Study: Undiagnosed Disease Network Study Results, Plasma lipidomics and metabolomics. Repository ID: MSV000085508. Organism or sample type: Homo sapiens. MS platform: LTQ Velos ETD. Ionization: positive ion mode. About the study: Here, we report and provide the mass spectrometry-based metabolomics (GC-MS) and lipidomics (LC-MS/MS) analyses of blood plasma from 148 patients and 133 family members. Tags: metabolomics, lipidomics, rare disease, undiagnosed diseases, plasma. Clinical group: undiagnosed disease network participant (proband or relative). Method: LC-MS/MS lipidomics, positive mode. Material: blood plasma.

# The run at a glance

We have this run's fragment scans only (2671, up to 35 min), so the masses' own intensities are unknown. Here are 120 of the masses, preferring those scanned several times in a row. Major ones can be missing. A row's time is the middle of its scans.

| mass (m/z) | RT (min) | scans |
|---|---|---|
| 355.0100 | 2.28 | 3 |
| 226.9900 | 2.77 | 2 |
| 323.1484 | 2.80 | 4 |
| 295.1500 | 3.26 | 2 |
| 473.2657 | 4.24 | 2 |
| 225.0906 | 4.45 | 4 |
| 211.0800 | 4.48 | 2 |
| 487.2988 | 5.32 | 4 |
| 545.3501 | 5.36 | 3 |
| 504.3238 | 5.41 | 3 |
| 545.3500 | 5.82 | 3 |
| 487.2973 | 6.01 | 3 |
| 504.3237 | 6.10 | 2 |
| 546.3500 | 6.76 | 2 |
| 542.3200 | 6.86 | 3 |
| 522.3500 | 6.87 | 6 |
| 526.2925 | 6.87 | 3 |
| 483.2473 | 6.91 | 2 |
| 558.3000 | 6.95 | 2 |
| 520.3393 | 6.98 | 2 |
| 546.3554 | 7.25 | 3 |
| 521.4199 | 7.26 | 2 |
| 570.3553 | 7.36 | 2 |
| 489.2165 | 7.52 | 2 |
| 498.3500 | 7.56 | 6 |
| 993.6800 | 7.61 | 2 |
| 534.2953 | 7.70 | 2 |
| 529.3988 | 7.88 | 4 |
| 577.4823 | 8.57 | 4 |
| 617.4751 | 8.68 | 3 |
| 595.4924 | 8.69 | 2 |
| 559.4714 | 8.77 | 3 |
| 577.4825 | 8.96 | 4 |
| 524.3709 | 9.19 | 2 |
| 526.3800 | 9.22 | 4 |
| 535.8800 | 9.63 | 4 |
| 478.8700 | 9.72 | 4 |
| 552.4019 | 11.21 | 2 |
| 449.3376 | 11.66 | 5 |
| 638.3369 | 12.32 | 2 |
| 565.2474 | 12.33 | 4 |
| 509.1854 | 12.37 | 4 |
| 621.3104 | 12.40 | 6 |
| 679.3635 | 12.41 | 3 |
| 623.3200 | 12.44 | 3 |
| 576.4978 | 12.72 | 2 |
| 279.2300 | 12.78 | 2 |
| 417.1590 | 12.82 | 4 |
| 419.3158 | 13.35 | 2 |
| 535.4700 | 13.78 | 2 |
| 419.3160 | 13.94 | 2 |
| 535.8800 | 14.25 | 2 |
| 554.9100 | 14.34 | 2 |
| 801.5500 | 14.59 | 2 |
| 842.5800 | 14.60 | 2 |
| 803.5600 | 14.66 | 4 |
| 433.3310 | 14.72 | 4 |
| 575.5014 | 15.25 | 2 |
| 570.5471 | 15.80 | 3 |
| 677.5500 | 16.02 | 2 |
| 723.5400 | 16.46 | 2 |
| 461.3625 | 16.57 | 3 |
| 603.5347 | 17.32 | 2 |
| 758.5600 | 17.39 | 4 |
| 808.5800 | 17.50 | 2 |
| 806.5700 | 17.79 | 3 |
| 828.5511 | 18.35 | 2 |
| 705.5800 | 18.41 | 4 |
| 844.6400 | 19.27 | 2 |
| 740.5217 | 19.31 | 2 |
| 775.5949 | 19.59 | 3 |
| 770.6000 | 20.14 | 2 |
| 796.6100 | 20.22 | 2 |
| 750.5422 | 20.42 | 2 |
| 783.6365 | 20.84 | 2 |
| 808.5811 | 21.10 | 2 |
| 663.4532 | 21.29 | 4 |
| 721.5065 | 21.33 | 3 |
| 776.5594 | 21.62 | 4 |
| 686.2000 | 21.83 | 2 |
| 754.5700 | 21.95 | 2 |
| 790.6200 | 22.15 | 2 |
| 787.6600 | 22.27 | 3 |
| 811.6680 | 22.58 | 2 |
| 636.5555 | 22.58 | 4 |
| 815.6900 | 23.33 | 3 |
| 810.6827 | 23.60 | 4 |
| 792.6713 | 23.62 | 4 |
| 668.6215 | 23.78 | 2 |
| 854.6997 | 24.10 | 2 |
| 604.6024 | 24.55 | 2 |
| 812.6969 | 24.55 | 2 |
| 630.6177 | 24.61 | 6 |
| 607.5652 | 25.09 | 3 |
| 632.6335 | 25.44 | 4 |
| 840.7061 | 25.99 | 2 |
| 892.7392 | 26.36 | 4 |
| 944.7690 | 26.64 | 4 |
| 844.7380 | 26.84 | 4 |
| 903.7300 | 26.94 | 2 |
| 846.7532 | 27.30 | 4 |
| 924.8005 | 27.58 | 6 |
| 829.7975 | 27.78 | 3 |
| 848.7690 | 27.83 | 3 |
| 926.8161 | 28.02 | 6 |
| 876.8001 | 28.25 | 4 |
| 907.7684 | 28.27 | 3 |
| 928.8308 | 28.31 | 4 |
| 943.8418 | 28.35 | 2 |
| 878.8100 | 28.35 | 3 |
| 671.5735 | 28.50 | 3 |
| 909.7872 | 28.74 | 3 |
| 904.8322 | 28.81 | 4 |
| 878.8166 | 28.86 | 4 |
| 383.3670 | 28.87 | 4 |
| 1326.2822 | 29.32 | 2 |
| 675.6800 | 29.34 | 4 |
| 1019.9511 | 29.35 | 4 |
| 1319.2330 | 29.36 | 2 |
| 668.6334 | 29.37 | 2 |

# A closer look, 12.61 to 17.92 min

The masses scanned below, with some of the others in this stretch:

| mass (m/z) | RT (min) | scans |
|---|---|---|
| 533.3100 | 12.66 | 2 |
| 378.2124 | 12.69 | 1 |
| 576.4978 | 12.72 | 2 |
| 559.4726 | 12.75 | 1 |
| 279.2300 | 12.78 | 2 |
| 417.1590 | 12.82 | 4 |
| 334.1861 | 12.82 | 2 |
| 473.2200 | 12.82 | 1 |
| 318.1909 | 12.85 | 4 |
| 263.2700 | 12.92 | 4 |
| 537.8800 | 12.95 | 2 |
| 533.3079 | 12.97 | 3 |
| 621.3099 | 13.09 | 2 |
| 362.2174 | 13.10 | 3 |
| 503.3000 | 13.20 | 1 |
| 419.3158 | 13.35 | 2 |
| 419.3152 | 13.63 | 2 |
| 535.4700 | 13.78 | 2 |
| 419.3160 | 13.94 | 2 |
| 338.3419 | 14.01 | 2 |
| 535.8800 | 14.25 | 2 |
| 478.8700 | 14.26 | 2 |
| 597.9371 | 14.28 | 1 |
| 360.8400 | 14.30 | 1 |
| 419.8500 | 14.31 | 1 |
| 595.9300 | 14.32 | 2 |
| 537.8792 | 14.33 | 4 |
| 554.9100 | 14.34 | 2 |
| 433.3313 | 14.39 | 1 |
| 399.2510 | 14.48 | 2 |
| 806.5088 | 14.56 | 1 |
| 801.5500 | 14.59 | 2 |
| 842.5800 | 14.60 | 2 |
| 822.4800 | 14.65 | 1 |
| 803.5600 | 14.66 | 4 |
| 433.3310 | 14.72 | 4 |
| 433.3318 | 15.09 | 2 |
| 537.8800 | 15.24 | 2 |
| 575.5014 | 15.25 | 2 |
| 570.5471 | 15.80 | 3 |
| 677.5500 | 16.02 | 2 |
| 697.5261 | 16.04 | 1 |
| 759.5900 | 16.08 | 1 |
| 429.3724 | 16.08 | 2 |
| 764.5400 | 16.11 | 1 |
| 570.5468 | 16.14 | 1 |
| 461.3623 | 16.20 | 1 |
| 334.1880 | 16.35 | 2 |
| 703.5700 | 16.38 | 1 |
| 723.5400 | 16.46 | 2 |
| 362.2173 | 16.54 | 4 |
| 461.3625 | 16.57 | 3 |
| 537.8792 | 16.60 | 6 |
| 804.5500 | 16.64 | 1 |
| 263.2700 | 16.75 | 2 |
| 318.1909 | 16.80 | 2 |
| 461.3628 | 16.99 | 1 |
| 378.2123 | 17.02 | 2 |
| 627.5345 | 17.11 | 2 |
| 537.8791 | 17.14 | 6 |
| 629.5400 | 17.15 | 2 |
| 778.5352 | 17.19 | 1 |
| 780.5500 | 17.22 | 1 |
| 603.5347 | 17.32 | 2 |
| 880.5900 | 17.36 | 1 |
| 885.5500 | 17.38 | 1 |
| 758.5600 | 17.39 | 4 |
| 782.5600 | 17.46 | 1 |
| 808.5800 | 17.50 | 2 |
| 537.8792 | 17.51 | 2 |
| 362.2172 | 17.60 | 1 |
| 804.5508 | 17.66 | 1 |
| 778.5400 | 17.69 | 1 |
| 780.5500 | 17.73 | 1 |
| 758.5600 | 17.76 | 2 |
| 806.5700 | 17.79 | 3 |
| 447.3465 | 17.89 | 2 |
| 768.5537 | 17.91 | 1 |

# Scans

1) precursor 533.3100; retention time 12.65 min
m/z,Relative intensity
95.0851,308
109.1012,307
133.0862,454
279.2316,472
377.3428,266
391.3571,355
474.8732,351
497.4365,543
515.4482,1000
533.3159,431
Tentative composition C30H45O8+. This scan alone may not settle the call.

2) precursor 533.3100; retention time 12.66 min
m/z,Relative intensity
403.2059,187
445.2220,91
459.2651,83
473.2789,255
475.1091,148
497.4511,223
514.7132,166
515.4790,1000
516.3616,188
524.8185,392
Tentative composition C30H45O8+. This scan alone may not settle the call.

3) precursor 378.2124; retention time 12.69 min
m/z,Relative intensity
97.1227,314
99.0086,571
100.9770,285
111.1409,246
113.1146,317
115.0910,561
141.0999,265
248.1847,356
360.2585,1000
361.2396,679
Tentative composition C17H32NO8+. This scan alone may not settle the call.

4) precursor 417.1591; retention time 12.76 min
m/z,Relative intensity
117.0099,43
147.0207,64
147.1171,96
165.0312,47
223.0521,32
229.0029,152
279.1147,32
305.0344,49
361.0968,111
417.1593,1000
C19H31O6P2+; most likely C19H30O6P2 as [M+H]+. No structure assigned.
Structure candidates for C19H30O6P2 [M+H]+, most likely first: CC(C)(C)c1ccc(OP2OCC3(COP(O)OC3)CO2)c(C(C)(C)C)c1: 0.55; something else: 0.45
Assigned peaks: 417.1593 C19H31O6P2+ precursor; 361.0968 C15H23O6P2+ loss of C4H8; 305.0344 C11H15O6P2+; 279.1147 C15H20O3P+; 229.0029 C5H11O6P2+; 223.0521 C11H12O3P+; 147.1171 C11H15+; 147.0207 C5H8O3P+

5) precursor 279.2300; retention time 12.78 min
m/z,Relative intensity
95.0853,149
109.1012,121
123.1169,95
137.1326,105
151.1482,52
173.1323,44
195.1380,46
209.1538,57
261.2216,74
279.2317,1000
Composition C18H31O2+; not identified further.
Assigned peaks: 279.2317 C18H31O2+ precursor; 261.2216 C18H29O+ loss of H2O; 209.1538 C13H21O2+ loss of C5H10; 195.1380 C12H19O2+ loss of C6H12; 151.1482 C11H19+; 137.1326 C10H17+; 123.1169 C9H15+; 109.1012 C8H13+; 95.0853 C7H11+

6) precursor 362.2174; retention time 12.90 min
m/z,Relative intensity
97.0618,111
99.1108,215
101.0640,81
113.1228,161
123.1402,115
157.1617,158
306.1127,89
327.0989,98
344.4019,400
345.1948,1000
Composition C17H32NO7+; not identified further. This scan alone may not settle the call.

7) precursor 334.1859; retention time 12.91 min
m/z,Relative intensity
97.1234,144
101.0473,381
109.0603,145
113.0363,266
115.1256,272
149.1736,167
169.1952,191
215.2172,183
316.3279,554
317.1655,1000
Formula: undetermined. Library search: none.

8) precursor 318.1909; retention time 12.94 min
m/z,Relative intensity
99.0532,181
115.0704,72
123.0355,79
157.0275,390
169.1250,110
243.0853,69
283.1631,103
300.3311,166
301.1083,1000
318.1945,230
Composition C15H28NO6+; not identified further. This scan alone may not settle the call. Much of the strong signal is not assigned to this ion.

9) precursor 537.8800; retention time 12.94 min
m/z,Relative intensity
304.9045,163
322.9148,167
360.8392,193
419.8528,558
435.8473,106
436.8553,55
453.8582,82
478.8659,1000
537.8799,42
Reads as inorganic or metal-containing ion.

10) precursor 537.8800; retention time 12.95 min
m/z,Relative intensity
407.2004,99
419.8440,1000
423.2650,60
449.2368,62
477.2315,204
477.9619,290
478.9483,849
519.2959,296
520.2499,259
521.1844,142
Reads as inorganic or metal-containing ion. This scan alone may not settle the call.

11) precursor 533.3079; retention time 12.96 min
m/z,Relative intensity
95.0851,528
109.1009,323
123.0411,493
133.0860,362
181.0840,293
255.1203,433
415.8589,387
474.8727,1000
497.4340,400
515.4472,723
Tentative composition C28H46NaO8+.

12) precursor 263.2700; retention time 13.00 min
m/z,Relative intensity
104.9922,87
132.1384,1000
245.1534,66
Tentative composition C14H35N2O2+.
Assigned peaks: 132.1384 C7H18NO+

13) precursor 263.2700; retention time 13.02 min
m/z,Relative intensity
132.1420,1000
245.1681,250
Tentative composition C14H35N2O2+. This scan alone may not settle the call. Much of the strong signal is not assigned to this ion.

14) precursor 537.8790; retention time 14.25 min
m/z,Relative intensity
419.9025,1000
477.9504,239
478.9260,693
Reads as inorganic or metal-containing ion.

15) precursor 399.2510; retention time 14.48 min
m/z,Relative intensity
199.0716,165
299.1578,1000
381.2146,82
Composition C18H40O7P+; not identified further. This scan alone may not settle the call. Much of the strong signal is not assigned to this ion.

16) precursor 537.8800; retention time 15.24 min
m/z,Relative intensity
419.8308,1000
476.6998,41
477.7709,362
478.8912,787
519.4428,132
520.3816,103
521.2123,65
Reads as inorganic or metal-containing ion. This scan alone may not settle the call.

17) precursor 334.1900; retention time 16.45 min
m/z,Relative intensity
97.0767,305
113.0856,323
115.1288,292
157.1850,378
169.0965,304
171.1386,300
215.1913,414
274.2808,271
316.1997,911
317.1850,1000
Low-mass fragments fit 171.1386 C10H19O2+. Formula: undetermined. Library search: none.

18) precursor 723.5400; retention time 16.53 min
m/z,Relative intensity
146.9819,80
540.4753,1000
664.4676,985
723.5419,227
Tentatively the lipid SM 34:2;O2 (C39H77N2O6P, [M+Na]+).
Assigned peaks: 723.5419 C39H77N2NaO6P+ precursor; 664.4676 C36H68NNaO6P+ loss of C3H9N; 146.9819 C2H5NaO4P+

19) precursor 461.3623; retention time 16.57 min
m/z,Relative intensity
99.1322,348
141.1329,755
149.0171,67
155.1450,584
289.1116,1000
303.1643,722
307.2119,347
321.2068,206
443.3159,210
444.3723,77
Composition C29H49O4+; not identified further. This scan alone may not settle the call. Much of the strong signal is not assigned to this ion.

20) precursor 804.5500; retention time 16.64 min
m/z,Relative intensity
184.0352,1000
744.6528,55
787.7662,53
Tentative composition C46H79NO8P+. This scan alone may not settle the call.

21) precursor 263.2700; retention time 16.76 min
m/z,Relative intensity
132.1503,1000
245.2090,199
Tentative composition C14H35N2O2+. This scan alone may not settle the call. Much of the strong signal is not assigned to this ion.

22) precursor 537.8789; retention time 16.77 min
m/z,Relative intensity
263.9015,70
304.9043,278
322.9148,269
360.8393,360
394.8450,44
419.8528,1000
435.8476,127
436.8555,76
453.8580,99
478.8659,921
Reads as inorganic or metal-containing ion.

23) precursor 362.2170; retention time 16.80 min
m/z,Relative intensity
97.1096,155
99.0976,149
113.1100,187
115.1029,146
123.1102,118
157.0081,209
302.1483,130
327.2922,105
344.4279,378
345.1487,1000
Composition C17H32NO7+; not identified further. This scan alone may not settle the call.

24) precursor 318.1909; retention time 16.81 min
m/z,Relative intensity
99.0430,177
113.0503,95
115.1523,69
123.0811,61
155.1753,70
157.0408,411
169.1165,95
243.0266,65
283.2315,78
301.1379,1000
Composition C15H28NO6+; not identified further. This scan alone may not settle the call. Much of the strong signal is not assigned to this ion.

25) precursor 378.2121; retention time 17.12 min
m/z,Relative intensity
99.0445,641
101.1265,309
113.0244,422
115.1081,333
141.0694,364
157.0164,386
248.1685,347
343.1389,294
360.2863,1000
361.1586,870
Low-mass fragments fit 141.0694 C11H9+, 99.0445 C5H7O2+. Formula: undetermined. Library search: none.

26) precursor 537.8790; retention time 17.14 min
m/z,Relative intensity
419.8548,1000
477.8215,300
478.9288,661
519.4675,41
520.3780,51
Reads as inorganic or metal-containing ion. This scan alone may not settle the call.

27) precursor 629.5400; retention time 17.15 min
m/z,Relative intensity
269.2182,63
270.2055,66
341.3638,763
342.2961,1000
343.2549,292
Tentative composition C41H71O4+. The selected precursor is its M+2 isotope peak.

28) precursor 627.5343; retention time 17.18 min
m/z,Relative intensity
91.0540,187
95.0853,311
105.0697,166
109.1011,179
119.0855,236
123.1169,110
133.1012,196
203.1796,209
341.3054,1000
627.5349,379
Tentative composition C41H71O4+.
Assigned peaks: 627.5349 C41H71O4+ precursor; 341.3054 C21H41O3+; 203.1796 C15H23+; 133.1012 C10H13+; 123.1169 C9H15+; 119.0855 C9H11+; 109.1011 C8H13+; 105.0697 C8H9+; 95.0853 C7H11+; 91.0540 C7H7+

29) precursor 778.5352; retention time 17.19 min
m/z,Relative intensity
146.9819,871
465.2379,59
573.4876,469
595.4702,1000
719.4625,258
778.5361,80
Tentative composition C42H78NNaO8P+. Likely class: Glycerophospholipids.
Assigned peaks: 778.5361 C42H78NNaO8P+ precursor; 719.4625 C39H69NaO8P+ loss of C3H9N; 573.4876 C37H65O4+; 465.2379 C23H39NaO6P+; 146.9819 C2H5NaO4P+

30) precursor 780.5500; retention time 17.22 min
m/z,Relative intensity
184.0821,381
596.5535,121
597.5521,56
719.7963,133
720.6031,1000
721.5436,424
Tentative composition C44H79NO8P+.

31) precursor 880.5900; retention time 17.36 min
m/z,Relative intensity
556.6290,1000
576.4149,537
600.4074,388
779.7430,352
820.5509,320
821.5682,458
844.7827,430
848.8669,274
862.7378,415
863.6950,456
Tentative composition C45H87NO13P+. This scan alone may not settle the call.

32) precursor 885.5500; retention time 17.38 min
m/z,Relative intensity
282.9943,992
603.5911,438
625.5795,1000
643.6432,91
Tentative composition C46H86KO11S+. Another ion of the same compound would help confirm this.

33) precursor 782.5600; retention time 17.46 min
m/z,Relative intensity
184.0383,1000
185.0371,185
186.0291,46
Tentative composition C44H79NO8P+. The selected precursor is its M+2 isotope peak.

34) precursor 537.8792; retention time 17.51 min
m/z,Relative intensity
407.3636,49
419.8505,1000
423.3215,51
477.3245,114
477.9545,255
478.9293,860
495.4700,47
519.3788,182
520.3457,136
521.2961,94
Reads as inorganic or metal-containing ion. This scan alone may not settle the call.

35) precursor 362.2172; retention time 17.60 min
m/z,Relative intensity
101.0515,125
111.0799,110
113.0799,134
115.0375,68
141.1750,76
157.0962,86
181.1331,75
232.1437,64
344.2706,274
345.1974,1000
Tentative composition C17H32NO7+. This scan alone may not settle the call.

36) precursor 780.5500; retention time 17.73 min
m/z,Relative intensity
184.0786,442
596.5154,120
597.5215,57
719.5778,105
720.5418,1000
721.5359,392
Tentative composition C44H79NO8P+.

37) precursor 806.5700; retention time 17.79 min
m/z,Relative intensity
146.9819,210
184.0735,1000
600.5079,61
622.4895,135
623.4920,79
C46H81NO8P+; most likely C46H80NO8P as [M+H]+. No structure assigned. Likely class: Glycerophospholipids.
Assigned peaks: 184.0735 C5H15NO4P+

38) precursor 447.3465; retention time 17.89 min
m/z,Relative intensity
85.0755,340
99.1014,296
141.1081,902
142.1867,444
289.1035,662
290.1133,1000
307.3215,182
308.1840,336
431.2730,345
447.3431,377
Tentative composition C28H47O4+. This scan alone may not settle the call. Much of the strong signal is not assigned to this ion.

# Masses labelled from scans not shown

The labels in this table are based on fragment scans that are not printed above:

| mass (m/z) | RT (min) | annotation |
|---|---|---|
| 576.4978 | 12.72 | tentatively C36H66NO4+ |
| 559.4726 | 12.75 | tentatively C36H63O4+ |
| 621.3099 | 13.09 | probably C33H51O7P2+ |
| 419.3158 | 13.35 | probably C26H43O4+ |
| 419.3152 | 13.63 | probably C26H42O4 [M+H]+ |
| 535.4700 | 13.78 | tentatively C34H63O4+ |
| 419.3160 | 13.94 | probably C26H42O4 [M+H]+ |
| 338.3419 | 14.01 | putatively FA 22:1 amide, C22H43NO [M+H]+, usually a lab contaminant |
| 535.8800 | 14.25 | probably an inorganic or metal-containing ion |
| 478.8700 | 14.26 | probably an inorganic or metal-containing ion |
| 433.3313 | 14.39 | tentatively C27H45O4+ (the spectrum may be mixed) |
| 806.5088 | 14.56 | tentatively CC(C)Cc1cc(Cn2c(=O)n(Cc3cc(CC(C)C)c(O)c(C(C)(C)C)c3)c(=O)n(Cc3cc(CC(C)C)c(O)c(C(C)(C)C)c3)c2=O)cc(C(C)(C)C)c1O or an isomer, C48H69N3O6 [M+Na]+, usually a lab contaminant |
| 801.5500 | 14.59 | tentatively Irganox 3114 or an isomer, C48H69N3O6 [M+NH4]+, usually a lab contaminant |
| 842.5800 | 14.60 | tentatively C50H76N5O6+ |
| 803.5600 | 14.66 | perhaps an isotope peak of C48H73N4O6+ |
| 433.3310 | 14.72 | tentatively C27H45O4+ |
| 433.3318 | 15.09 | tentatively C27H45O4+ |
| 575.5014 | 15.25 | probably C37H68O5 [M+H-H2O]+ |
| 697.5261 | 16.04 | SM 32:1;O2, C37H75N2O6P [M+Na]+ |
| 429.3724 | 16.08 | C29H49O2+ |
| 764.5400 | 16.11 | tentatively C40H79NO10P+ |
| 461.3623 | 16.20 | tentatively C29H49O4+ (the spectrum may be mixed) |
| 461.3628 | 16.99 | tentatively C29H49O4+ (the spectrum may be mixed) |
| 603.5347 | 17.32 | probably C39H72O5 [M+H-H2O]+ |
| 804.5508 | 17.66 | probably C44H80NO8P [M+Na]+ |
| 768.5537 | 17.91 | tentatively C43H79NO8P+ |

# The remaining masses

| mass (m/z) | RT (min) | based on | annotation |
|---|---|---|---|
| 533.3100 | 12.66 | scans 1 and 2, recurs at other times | tentatively C30H45O8+ (perhaps background, or a peak's tail) |
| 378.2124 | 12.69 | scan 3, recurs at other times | tentatively C17H32NO8+ (perhaps background, or a peak's tail) |
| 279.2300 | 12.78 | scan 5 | C18H31O2+ |
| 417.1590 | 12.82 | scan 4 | probably C19H30O6P2 [M+H]+ |
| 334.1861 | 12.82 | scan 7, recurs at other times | unlabelled (perhaps background, or a peak's tail) |
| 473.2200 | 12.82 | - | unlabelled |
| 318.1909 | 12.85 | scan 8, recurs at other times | probably C15H28NO6+ (the spectrum may be mixed) (perhaps background, or a peak's tail) |
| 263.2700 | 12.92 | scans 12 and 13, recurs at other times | tentatively C14H35N2O2+ (perhaps background, or a peak's tail) |
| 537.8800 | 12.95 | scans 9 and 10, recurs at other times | probably an inorganic or metal-containing ion (perhaps background, or a peak's tail) |
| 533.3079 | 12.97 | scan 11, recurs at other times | tentatively C28H46NaO8+ (perhaps background, or a peak's tail) |
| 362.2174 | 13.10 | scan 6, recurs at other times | probably C17H32NO7+ (perhaps background, or a peak's tail) |
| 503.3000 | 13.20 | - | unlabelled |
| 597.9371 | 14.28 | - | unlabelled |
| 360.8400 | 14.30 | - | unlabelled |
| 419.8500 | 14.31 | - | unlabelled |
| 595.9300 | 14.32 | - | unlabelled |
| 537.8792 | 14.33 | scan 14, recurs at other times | probably an inorganic or metal-containing ion (perhaps background, or a peak's tail) |
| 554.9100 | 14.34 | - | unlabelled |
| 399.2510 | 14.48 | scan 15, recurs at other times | probably C18H40O7P+ (the spectrum may be mixed) (perhaps background, or a peak's tail) |
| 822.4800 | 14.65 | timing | probably [M+K]+ of the molecule that gives 801.5500 (tentatively Irganox 3114 or an isomer), usually a lab contaminant |
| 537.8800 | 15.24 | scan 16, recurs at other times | probably an inorganic or metal-containing ion (perhaps background, or a peak's tail) |
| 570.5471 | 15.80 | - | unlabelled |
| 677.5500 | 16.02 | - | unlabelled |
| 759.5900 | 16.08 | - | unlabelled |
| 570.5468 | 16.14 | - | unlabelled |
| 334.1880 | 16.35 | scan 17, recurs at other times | unlabelled (perhaps background, or a peak's tail) |
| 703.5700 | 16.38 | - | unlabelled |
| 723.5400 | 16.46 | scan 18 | tentatively SM 34:2;O2, C39H77N2O6P [M+Na]+ |
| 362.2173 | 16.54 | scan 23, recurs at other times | probably C17H32NO7+ (perhaps background, or a peak's tail) |
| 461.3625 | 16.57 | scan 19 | probably C29H49O4+ (the spectrum may be mixed) |
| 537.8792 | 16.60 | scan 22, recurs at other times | probably an inorganic or metal-containing ion (perhaps background, or a peak's tail) |
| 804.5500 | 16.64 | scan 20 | tentatively C46H79NO8P+ |
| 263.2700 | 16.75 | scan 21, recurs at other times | tentatively C14H35N2O2+ (the spectrum may be mixed) (perhaps background, or a peak's tail) |
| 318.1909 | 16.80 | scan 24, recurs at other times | probably C15H28NO6+ (the spectrum may be mixed) (perhaps background, or a peak's tail) |
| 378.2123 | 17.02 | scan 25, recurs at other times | unlabelled (perhaps background, or a peak's tail) |
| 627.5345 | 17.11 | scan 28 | tentatively C41H71O4+ |
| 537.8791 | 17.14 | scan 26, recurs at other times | probably an inorganic or metal-containing ion (perhaps background, or a peak's tail) |
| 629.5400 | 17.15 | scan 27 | perhaps an isotope peak of C41H71O4+ |
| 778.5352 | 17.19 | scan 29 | tentatively C42H78NNaO8P+ |
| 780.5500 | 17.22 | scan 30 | tentatively C44H79NO8P+ |
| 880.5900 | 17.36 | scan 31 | tentatively C45H87NO13P+ |
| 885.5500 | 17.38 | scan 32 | tentatively C46H86KO11S+ |
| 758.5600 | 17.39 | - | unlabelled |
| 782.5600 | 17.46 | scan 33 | perhaps an isotope peak of C44H79NO8P+ |
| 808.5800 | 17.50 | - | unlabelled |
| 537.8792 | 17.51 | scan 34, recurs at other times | probably an inorganic or metal-containing ion (perhaps background, or a peak's tail) |
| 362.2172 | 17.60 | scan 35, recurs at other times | tentatively C17H32NO7+ (perhaps background, or a peak's tail) |
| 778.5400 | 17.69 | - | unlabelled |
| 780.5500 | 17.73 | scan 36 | tentatively C44H79NO8P+ |
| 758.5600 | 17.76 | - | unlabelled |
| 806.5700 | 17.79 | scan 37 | probably C46H80NO8P [M+H]+ |
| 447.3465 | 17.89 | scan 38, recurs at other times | tentatively C28H47O4+ (the spectrum may be mixed) (perhaps background, or a peak's tail) |

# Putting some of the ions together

- At 14.59 min, 2 masses probably come from one molecule, tentatively Irganox 3114 or an isomer (C48H69N3O6), usually a lab contaminant: 801.5500 [M+NH4]+ and 822.4800 [M+K]+.